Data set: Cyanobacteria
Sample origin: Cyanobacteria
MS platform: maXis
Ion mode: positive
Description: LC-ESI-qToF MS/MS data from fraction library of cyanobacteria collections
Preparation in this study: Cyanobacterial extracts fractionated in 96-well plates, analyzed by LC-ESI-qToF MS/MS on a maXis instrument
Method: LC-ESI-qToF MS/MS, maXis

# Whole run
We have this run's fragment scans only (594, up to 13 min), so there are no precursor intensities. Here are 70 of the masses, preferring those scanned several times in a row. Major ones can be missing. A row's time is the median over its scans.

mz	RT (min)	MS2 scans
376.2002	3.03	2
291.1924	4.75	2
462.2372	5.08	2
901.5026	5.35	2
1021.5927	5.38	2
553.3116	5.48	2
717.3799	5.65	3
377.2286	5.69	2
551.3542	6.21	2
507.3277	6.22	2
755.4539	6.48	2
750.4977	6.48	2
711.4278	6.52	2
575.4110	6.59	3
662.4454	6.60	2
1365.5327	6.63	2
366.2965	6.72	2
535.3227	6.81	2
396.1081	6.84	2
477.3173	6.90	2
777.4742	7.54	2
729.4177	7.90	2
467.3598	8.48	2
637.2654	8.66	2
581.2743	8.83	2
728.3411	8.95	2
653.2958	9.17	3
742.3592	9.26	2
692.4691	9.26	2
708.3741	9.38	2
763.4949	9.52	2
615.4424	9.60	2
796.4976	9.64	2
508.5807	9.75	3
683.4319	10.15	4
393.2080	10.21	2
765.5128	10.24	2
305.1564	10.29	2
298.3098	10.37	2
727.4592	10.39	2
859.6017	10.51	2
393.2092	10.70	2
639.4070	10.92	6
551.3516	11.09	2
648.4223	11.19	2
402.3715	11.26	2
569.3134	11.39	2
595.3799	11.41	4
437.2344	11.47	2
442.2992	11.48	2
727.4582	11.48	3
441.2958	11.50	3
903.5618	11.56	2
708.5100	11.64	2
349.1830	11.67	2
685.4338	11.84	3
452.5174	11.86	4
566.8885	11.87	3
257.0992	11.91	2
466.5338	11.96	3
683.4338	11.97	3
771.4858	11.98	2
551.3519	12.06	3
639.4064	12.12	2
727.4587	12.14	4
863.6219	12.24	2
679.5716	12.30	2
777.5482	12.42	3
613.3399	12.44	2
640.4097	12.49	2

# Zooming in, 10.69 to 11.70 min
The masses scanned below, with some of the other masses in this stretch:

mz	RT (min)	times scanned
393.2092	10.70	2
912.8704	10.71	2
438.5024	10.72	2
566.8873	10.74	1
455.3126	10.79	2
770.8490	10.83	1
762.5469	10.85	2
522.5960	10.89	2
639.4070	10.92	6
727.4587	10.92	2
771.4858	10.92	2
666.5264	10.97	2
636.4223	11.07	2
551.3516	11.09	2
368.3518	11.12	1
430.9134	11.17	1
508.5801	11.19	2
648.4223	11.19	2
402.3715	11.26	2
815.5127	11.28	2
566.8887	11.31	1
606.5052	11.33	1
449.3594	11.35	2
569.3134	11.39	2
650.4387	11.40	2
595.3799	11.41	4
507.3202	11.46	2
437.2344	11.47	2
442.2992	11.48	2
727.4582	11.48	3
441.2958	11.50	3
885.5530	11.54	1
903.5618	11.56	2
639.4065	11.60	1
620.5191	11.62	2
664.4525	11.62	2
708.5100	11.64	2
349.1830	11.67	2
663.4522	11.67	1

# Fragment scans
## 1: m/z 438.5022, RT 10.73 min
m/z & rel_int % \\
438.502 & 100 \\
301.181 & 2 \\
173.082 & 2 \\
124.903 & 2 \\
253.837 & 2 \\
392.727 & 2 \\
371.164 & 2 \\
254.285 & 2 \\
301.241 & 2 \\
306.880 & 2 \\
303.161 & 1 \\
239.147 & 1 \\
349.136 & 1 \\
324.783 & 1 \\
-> Tentative composition C30H64N+. This scan alone may not settle the call.

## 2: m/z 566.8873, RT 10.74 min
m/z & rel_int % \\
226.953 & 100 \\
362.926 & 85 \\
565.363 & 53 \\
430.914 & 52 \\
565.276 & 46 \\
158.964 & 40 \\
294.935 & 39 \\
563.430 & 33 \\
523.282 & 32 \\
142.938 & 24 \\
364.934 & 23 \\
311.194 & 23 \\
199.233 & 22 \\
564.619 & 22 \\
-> Likely salt cluster ion. This scan alone may not settle the call. (p = 0.66)

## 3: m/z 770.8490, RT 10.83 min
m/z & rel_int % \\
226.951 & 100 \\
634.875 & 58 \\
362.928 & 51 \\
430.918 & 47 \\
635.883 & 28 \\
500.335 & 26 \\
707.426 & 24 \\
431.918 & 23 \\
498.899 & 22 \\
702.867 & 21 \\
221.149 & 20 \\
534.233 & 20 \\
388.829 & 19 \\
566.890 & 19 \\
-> Likely salt cluster ion. This scan alone may not settle the call. (p = 0.88)

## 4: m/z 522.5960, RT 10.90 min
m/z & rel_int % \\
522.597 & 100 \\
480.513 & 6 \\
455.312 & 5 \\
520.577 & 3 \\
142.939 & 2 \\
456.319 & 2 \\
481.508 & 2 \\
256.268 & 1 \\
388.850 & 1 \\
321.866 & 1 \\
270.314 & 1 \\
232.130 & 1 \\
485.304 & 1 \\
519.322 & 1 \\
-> Tentative composition C36H76N+.

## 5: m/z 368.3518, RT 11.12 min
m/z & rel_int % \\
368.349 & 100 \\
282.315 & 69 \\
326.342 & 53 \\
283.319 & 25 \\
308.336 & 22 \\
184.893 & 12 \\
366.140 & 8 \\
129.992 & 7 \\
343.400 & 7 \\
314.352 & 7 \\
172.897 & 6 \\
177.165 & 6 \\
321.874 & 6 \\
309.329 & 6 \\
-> Tentative composition C23H46NO2+. (p = 0.79).
Fragment ions: 177.165 C13H21+; 282.315 C19H40N+ (C4H6O2 lost); 326.342 C21H44NO+ (C2H2O lost); 368.349 precursor

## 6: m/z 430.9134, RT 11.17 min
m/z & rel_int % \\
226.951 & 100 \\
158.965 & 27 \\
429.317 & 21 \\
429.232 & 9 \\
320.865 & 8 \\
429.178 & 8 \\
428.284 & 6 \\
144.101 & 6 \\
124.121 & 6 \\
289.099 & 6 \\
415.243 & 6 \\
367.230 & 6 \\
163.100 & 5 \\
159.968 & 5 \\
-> Likely salt cluster ion. This scan alone may not settle the call. (p = 0.70)

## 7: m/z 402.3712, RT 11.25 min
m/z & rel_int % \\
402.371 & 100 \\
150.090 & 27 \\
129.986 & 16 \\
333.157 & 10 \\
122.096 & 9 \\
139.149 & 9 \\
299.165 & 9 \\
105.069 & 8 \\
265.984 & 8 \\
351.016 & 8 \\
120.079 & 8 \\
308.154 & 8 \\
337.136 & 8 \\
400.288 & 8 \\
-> Tentative composition C27H48NO+. This scan alone may not settle the call.

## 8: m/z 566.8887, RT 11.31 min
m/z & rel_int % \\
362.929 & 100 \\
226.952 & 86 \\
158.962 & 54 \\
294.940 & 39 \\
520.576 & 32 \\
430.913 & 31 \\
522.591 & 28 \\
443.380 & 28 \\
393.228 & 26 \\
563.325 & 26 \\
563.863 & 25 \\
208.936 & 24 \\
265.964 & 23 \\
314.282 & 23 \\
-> Likely salt cluster ion. This scan alone may not settle the call. (p = 0.69)

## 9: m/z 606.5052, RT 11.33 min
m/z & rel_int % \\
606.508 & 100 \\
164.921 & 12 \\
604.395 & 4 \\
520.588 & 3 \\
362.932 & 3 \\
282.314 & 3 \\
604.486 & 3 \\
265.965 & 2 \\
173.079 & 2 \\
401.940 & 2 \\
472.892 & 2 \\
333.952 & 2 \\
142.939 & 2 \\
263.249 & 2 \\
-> Tentative composition C35H69NNaO5+. Another ion of the same compound would help confirm this.

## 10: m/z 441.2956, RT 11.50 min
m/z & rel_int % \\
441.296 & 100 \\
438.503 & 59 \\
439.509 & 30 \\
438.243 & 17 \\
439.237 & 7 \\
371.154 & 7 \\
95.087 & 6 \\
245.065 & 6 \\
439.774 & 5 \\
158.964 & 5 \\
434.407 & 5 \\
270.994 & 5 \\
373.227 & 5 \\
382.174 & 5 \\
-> Tentative composition C26H42NaO4+. This scan alone may not settle the call.

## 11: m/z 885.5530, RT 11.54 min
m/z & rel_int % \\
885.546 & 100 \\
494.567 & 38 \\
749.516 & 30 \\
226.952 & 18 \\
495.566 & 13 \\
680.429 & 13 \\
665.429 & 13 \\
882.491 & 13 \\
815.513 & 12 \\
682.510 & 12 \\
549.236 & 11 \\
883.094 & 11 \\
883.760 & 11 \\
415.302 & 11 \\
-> Tentative composition C55H73N4O6+. Another ion of the same compound would help confirm this.

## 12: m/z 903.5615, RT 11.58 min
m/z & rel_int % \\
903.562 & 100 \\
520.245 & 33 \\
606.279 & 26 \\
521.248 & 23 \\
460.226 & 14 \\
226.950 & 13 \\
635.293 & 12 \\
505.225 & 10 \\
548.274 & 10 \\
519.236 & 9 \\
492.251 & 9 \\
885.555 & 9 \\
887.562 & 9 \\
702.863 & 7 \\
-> Likely formula C55H74N4O7 ([M+H]+, ion C55H75N4O7+). (p = 0.76).
Fragment ions: 606.279 C38H40NO6+; 885.555 C55H73N4O6+ (H2O lost); 903.562 precursor

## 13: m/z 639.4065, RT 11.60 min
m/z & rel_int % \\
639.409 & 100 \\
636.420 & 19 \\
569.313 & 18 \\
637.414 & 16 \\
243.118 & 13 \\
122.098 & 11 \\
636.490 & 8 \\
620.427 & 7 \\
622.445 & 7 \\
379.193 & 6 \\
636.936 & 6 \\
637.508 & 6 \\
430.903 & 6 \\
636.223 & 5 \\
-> Tentative composition C33H60NaO10+. This scan alone may not settle the call.

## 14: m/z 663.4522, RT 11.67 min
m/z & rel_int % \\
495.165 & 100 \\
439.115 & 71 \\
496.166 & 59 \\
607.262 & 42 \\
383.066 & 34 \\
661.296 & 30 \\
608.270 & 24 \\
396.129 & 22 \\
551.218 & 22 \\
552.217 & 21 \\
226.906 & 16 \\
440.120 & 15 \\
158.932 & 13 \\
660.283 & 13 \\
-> Tentative composition C42H64O4P+. This scan alone may not settle the call. Some main peaks are unassigned, so the spectrum may be mixed.

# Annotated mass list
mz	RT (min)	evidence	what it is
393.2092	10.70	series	probably a PEG-type polymer or detergent, one of a series with steps of C2H4O
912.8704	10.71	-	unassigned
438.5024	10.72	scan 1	tentatively C30H64N+
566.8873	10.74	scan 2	probably a salt cluster ion
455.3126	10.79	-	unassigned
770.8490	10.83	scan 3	probably a salt cluster ion
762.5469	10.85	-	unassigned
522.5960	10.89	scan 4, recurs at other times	tentatively C36H76N+ (perhaps background, or a peak's tail)
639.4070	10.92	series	probably a PEG-type polymer or detergent, one of a series with steps of C2H4O
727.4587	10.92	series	probably a PEG-type polymer or detergent, one of a series with steps of C2H4O
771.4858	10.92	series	probably a PEG-type polymer or detergent, one of a series with steps of C2H4O
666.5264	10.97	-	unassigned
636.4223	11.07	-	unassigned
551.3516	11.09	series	probably a PEG-type polymer or detergent, one of a series with steps of C2H4O
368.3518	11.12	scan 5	tentatively C23H46NO2+
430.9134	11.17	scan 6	probably a salt cluster ion
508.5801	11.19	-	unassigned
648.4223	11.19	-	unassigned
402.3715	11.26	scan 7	tentatively C27H48NO+
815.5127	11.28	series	probably a PEG-type polymer or detergent, one of a series with steps of C2H4O
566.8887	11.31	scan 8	probably a salt cluster ion
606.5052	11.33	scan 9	tentatively C35H69NNaO5+
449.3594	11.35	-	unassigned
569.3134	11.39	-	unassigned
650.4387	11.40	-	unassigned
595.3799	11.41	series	probably a PEG-type polymer or detergent, one of a series with steps of C2H4O
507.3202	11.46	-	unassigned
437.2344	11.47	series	probably a PEG-type polymer or detergent, one of a series with steps of C2H4O
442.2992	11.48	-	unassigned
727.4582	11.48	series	probably a PEG-type polymer or detergent, one of a series with steps of C2H4O
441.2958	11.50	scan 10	tentatively C26H42NaO4+
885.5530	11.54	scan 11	tentatively C55H73N4O6+
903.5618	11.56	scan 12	probably C55H74N4O7 [M+H]+
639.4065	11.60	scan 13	tentatively C33H60NaO10+, in a PEG-type series, so probably a contaminant
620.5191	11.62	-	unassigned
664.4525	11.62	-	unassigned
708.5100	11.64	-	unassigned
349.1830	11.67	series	probably a PEG-type polymer or detergent, one of a series with steps of C2H4O
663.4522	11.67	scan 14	tentatively C42H64O4P+ (the spectrum may be mixed)